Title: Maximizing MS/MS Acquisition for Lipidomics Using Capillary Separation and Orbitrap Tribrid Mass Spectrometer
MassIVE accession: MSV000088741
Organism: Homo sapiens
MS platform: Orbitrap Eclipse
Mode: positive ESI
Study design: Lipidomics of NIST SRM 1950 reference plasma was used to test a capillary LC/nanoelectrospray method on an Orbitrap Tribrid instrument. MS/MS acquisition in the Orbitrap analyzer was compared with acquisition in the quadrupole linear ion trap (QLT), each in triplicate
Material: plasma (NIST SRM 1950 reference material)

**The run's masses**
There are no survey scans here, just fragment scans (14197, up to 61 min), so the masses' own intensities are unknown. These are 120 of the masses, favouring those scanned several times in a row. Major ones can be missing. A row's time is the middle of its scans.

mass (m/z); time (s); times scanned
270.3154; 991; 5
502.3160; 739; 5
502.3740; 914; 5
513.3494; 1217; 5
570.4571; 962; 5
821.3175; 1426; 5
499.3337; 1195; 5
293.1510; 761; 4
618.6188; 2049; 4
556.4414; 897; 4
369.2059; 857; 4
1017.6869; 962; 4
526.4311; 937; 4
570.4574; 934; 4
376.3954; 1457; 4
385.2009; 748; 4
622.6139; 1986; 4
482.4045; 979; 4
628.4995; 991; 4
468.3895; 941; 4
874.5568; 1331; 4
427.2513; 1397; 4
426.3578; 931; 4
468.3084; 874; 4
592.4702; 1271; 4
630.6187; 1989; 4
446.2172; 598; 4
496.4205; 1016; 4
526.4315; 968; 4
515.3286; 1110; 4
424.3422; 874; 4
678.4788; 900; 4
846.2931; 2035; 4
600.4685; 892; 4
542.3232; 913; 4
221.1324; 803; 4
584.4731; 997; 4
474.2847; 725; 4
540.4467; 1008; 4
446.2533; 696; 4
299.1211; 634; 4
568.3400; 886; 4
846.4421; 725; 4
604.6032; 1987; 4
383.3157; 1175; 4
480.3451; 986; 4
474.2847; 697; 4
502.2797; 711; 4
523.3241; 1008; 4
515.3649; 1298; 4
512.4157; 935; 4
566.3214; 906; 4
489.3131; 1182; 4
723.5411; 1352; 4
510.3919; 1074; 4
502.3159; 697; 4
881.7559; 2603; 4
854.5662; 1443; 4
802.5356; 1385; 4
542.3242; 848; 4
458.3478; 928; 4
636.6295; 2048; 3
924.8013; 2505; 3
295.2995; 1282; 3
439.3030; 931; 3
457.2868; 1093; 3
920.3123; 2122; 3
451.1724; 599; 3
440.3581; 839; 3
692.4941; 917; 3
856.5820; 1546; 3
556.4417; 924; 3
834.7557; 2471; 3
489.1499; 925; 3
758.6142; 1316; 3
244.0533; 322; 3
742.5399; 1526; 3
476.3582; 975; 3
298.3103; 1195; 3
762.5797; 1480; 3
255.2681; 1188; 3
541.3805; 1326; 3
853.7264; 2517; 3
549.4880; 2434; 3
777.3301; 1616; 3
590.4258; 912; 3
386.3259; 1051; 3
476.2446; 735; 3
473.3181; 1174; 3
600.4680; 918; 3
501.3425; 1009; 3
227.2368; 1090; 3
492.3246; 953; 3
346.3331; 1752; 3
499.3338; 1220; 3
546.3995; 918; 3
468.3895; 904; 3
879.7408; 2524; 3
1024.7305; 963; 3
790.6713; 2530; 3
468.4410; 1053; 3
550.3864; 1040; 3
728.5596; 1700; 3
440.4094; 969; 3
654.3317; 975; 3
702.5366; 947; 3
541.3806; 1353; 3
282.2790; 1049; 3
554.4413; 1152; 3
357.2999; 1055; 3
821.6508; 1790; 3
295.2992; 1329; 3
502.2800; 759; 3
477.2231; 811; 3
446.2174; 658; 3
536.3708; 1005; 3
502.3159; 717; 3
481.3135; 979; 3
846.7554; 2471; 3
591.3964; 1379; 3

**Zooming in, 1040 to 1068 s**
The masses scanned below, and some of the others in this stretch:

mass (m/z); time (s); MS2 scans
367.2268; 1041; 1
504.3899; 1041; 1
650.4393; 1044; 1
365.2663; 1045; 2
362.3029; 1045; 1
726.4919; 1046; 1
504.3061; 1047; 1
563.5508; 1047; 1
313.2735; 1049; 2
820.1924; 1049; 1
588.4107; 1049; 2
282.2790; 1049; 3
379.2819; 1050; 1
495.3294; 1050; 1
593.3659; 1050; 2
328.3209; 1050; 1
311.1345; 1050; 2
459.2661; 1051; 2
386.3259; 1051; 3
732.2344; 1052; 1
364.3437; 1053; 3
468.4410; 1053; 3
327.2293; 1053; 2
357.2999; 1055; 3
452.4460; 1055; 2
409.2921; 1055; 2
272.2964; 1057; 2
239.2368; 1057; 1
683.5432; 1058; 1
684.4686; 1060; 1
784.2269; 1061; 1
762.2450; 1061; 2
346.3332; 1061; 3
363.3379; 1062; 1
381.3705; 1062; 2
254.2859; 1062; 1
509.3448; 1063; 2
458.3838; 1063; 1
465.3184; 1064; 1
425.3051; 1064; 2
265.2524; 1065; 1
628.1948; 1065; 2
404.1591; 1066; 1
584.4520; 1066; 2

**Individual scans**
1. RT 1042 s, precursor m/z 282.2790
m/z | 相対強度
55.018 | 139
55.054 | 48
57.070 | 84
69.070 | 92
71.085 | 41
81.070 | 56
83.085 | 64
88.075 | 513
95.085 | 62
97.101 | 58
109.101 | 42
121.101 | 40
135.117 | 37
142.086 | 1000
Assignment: Tentative composition C18H36NO+. This scan alone may not settle the call. Some main peaks are unassigned, so the spectrum may be mixed.

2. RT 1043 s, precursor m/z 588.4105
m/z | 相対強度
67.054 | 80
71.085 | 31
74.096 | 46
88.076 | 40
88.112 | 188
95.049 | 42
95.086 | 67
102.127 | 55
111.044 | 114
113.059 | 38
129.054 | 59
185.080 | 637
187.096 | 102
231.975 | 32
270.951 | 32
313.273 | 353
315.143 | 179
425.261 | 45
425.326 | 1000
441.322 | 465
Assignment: Tentative composition C31H58NO9+. Another ion of the same compound would help confirm this.
Peaks: 67.054: C5H7+ | 95.049: C6H7O+ | 95.086: C7H11+ | 111.044: C6H7O2+ | 129.054: C6H9O3+ | 185.080: C9H13O4+ | 187.096: C9H15O4+ | 313.273: C19H37O3+ | 315.143: C15H23O7+ | 425.326: C25H45O5+ | 441.322: C28H43NO3+•

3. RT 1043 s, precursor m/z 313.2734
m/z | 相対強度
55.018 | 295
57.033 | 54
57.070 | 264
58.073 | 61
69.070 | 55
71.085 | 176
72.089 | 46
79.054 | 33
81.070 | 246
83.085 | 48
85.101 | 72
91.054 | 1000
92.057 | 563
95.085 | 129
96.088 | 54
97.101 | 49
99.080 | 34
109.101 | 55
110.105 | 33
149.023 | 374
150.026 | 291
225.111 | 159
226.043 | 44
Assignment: Likely the lipid MG 16:0 (C19H38O4, [M+H-H2O]+). This scan alone may not settle the call.
Peaks: 55.018: C3H3O+ | 57.033: C3H5O+ | 57.070: C4H9+ | 69.070: C5H9+ | 71.085: C5H11+ | 81.070: C6H9+ | 83.085: C6H11+ | 85.101: C6H13+ | 91.054: C7H7+ | 95.085: C7H11+ | 97.101: C7H13+ | 109.101: C8H13+

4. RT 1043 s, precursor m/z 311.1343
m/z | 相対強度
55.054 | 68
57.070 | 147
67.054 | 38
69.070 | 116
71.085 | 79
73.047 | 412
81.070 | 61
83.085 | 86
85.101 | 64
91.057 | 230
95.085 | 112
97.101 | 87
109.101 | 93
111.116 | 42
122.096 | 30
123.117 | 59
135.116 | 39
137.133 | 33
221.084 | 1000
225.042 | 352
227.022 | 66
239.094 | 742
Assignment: Reads as siloxane background ion.

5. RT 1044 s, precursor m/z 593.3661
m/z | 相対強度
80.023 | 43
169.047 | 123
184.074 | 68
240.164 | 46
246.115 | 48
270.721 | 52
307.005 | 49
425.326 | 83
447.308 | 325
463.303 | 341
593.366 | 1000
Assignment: Tentative composition C31H54NaO9+. This scan alone may not settle the call.
Peaks: 169.047: C6H10NaO4+ | 425.326: C25H45O5+ | 593.366: precursor

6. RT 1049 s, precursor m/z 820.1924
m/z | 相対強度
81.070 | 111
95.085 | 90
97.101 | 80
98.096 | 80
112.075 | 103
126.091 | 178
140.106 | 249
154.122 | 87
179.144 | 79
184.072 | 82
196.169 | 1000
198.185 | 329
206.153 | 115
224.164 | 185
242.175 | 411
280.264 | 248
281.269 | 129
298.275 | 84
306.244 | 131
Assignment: Fragments with one fitting formula: 154.122 C9H16NO+, 140.106 C8H14NO+, 126.091 C7H12NO+, 112.075 C6H10NO+, 98.096 C6H12N+, 97.101 C7H13+, 95.085 C7H11+, 81.070 C6H9+.

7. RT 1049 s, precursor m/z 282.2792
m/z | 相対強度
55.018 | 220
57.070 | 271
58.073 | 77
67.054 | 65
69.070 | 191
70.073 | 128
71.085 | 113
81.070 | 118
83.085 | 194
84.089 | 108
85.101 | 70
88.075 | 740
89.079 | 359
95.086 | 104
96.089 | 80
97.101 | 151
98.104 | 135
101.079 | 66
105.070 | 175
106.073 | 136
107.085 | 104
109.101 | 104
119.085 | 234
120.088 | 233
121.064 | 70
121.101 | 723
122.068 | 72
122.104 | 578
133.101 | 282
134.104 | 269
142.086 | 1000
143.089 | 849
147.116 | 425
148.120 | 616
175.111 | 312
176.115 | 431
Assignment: Tentative composition C18H36NO+. Some main peaks are unassigned, so the spectrum may be mixed.

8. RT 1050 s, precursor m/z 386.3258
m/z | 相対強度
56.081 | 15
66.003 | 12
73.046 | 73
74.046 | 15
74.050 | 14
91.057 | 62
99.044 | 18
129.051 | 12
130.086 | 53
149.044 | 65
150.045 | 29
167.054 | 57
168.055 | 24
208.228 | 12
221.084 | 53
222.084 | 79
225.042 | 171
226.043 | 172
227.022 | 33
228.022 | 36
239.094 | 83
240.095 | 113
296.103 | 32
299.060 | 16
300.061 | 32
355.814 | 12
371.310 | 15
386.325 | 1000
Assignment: Reads as siloxane background ion. This scan alone may not settle the call.

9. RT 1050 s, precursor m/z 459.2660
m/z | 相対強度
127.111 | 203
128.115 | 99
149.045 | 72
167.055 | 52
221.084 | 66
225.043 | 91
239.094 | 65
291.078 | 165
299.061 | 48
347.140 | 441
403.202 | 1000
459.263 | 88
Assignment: Reads as siloxane background ion.

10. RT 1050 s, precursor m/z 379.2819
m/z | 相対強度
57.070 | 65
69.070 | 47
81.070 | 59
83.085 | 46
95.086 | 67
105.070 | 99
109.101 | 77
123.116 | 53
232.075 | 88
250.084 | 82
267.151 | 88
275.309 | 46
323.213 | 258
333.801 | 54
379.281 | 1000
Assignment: Ion formula C21H40NaO4+; adduct and structure open. Another ion of the same compound would help confirm this.

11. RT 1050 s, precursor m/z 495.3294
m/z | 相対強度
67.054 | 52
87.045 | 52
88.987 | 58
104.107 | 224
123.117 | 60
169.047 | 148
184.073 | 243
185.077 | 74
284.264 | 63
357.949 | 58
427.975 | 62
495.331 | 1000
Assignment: Fragments with one fitting formula: 123.117 C9H15+, 104.107 C5H14NO+, 67.054 C5H7+.

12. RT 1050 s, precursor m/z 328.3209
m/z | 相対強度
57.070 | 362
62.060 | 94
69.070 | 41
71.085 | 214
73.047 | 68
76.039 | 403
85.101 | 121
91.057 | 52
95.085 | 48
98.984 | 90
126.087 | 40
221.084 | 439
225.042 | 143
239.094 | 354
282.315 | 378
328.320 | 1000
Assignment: Ion formula C20H42NO2+; adduct and structure open. This scan alone may not settle the call.
Peaks: 57.070: C4H9+ | 62.060: C2H8NO+ | 69.070: C5H9+ | 71.085: C5H11+ | 76.039: C2H6NO2+ | 85.101: C6H13+ | 95.085: C7H11+ | 282.315: C19H40N+ (loss of CH2O2) | 328.320: precursor
Ranked candidates for C20H41NO2 [M+H]+: 2-aminoicosanoic acid, CCCCCCCCCCCCCCCCCCC(N)C(=O)O (8%) | 2-(decylamino)decanoic acid, CCCCCCCCCCNC(CCCCCCCC)C(=O)O (4%) | 2-(butylamino)hexadecanoic acid, CCCCCCCCCCCCCCC(NCCCC)C(=O)O (3%) | none of these (85%)

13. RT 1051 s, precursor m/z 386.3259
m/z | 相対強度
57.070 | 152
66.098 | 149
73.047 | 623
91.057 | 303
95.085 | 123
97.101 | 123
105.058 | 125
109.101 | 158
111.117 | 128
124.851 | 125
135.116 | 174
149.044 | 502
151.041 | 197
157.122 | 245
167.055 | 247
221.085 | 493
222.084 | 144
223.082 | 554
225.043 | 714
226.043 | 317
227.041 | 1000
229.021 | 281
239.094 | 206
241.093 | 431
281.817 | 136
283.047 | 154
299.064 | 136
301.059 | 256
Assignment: Reads as siloxane background ion.

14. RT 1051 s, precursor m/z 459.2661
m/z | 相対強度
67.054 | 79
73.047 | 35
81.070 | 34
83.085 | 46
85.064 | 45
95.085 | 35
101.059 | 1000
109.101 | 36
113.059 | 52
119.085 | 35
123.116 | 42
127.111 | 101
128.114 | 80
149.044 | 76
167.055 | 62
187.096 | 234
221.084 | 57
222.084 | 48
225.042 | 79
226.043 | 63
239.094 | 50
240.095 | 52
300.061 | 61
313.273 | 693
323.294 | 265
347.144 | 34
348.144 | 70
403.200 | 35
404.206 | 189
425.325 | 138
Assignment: Reads as siloxane background ion. This scan alone may not settle the call.

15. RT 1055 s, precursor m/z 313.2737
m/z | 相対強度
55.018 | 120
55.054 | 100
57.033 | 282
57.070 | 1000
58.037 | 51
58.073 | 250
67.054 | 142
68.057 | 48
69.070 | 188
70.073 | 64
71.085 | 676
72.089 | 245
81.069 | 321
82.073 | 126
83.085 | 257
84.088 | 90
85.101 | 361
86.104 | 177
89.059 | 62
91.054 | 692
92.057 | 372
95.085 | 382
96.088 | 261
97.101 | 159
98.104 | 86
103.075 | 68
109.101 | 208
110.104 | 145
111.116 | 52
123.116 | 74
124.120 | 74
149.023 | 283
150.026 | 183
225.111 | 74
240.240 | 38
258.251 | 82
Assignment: Likely the lipid MG 16:0 (C19H38O4, [M+H-H2O]+).
Peaks: 55.018: C3H3O+ | 55.054: C4H7+ | 57.033: C3H5O+ | 57.070: C4H9+ | 67.054: C5H7+ | 69.070: C5H9+ | 71.085: C5H11+ | 81.069: C6H9+ | 83.085: C6H11+ | 85.101: C6H13+ | 91.054: C7H7+ | 95.085: C7H11+ | 97.101: C7H13+ | 103.075: C5H11O2+ | 109.101: C8H13+ | 111.116: C8H15+ | 123.116: C9H15+

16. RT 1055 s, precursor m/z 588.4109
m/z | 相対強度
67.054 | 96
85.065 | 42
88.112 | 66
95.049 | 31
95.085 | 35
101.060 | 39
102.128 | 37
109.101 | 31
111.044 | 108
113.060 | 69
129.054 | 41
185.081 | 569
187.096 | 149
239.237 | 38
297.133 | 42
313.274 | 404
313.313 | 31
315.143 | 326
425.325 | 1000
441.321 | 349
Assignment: Tentative composition C31H58NO9+. Another ion of the same compound would help confirm this.
Peaks: 67.054: C5H7+ | 85.065: C5H9O+ | 111.044: C6H7O2+ | 113.060: C6H9O2+ | 129.054: C6H9O3+ | 185.081: C9H13O4+ | 187.096: C9H15O4+ | 297.133: C15H21O6+ | 313.274: C19H37O3+ | 315.143: C15H23O7+ | 425.325: C25H45O5+ | 441.321: C25H45O6+

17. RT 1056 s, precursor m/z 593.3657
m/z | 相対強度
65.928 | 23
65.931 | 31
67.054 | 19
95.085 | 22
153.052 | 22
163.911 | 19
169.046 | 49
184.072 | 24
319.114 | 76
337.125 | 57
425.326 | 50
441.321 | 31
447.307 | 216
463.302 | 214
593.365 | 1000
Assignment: Tentative composition C31H54NaO9+.
Peaks: 67.054: C5H7+ | 95.085: C7H11+ | 153.052: C6H10NaO3+ | 169.046: C6H10NaO4+ | 319.114: C15H20NaO6+ | 337.125: C15H22NaO7+ | 425.326: C25H45O5+ | 441.321: C25H45O6+ | 447.307: C25H44NaO5+ | 463.302: C25H44NaO6+ | 593.365: precursor

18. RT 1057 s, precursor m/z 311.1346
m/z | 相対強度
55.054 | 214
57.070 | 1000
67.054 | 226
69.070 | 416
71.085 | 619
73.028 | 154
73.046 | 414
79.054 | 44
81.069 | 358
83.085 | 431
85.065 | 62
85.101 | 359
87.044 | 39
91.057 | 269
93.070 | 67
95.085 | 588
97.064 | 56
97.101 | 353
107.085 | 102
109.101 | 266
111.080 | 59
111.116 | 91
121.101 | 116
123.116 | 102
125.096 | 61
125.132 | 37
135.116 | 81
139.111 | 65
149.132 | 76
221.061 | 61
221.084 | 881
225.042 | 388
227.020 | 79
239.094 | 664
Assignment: Fragments with one fitting formula: 149.132 C11H17+, 139.111 C9H15O+, 135.116 C10H15+, 125.096 C8H13O+, 123.116 C9H15+, 121.101 C9H13+, 111.116 C8H15+, 111.080 C7H11O+, 109.101 C8H13+, 107.085 C8H11+, 97.101 C7H13+, 97.064 C6H9O+, 95.085 C7H11+, 93.070 C7H9+, 85.101 C6H13+, 85.065 C5H9O+, 83.085 C6H11+, 81.069 C6H9+, 73.028 C3H5O2+, 71.085 C5H11+, 69.070 C5H9+, 67.054 C5H7+, 57.070 C4H9+, 55.054 C4H7+.

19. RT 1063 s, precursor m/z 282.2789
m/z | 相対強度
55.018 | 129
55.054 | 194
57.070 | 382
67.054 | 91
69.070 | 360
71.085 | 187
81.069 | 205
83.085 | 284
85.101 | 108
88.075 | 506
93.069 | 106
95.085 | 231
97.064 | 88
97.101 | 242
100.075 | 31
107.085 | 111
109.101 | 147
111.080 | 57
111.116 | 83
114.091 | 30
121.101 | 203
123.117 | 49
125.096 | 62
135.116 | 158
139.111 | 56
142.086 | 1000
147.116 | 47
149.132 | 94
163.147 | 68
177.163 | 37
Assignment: Ion formula C18H36NO+; adduct and structure open. Another ion of the same compound would help confirm this.
Peaks: 55.018: C3H3O+ | 55.054: C4H7+ | 57.070: C4H9+ | 67.054: C5H7+ | 69.070: C5H9+ | 71.085: C5H11+ | 81.069: C6H9+ | 83.085: C6H11+ | 85.101: C6H13+ | 88.075: C4H10NO+ | 93.069: C7H9+ | 95.085: C7H11+ | 97.064: C6H9O+ | 97.101: C7H13+ | 107.085: C8H11+ | 109.101: C8H13+ | 111.080: C7H11O+ | 111.116: C8H15+ | 121.101: C9H13+ | 123.117: C9H15+ | 125.096: C8H13O+ | 135.116: C10H15+ | 139.111: C9H15O+ | 147.116: C11H15+ | 149.132: C11H17+

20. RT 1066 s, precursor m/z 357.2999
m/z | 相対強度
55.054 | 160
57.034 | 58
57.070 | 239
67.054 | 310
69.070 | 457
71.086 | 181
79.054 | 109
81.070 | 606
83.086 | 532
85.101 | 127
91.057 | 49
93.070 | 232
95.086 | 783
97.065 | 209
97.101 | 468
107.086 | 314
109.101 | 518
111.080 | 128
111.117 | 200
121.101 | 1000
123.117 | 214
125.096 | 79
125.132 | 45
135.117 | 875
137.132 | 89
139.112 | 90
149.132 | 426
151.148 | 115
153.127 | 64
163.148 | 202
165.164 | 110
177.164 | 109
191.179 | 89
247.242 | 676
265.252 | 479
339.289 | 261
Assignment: Lipid MG 18:1 (C21H40O4, [M+H]+); chains and positions are not fixed.
Peaks: 55.054: C4H7+ | 57.034: C3H5O+ | 57.070: C4H9+ | 67.054: C5H7+ | 69.070: C5H9+ | 71.086: C5H11+ | 79.054: C6H7+ | 81.070: C6H9+ | 83.086: C6H11+ | 85.101: C6H13+ | 93.070: C7H9+ | 95.086: C7H11+ | 97.065: C6H9O+ | 97.101: C7H13+ | 107.086: C8H11+ | 109.101: C8H13+ | 111.080: C7H11O+ | 111.117: C8H15+ | 121.101: C9H13+ | 123.117: C9H15+ | 125.096: C8H13O+ | 125.132: C9H17+ | 135.117: C10H15+ | 137.132: C10H17+ | 139.112: C9H15O+ | 149.132: C11H17+ | 151.148: C11H19+ | 153.127: C10H17O+ | 163.148: C12H19+ | 165.164: C12H21+ | 177.164: C13H21+ | 191.179: C14H23+ | 247.242: C18H31+ | 265.252: C18H33O+ (loss of C3H8O3) | 339.289: C21H39O3+ (loss of H2O)

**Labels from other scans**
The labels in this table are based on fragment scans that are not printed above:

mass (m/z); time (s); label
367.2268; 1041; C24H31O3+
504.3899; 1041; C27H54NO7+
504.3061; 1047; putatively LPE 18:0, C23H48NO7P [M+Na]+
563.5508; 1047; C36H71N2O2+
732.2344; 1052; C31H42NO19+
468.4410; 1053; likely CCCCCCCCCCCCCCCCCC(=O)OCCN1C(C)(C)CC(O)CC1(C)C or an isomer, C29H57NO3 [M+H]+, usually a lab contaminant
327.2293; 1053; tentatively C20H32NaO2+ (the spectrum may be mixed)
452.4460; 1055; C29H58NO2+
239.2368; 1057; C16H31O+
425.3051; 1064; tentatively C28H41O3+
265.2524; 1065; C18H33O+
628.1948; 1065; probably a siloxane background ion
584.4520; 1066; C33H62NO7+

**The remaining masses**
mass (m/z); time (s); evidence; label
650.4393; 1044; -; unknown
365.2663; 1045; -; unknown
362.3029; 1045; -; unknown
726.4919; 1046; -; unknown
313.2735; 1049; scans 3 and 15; likely MG 16:0, C19H38O4 [M+H-H2O]+
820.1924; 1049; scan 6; unknown
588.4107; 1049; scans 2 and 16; tentatively C31H58NO9+
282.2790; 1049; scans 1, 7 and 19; tentatively C18H36NO+ (the spectrum may be mixed)
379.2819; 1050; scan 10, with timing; probably [M+Na]+ of the molecule that gives 357.2999 (MG 18:1)
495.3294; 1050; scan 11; unknown
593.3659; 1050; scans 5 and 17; tentatively C31H54NaO9+
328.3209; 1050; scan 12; probably C20H42NO2+
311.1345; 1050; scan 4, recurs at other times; probably a siloxane background ion (perhaps background, or a peak's tail)
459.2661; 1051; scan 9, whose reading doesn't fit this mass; unknown
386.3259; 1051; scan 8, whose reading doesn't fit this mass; unknown
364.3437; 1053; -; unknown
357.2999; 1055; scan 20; MG 18:1, C21H40O4 [M+H]+
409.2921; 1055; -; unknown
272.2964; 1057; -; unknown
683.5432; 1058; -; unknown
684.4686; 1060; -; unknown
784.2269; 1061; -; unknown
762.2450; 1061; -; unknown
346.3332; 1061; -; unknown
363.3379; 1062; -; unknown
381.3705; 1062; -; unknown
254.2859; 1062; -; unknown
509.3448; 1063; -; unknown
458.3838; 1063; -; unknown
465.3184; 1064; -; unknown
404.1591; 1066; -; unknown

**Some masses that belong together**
- At 1055 s, 2 masses probably come from one molecule, MG 18:1 (C21H40O4): 357.2999 [M+H]+ and 379.2819 [M+Na]+.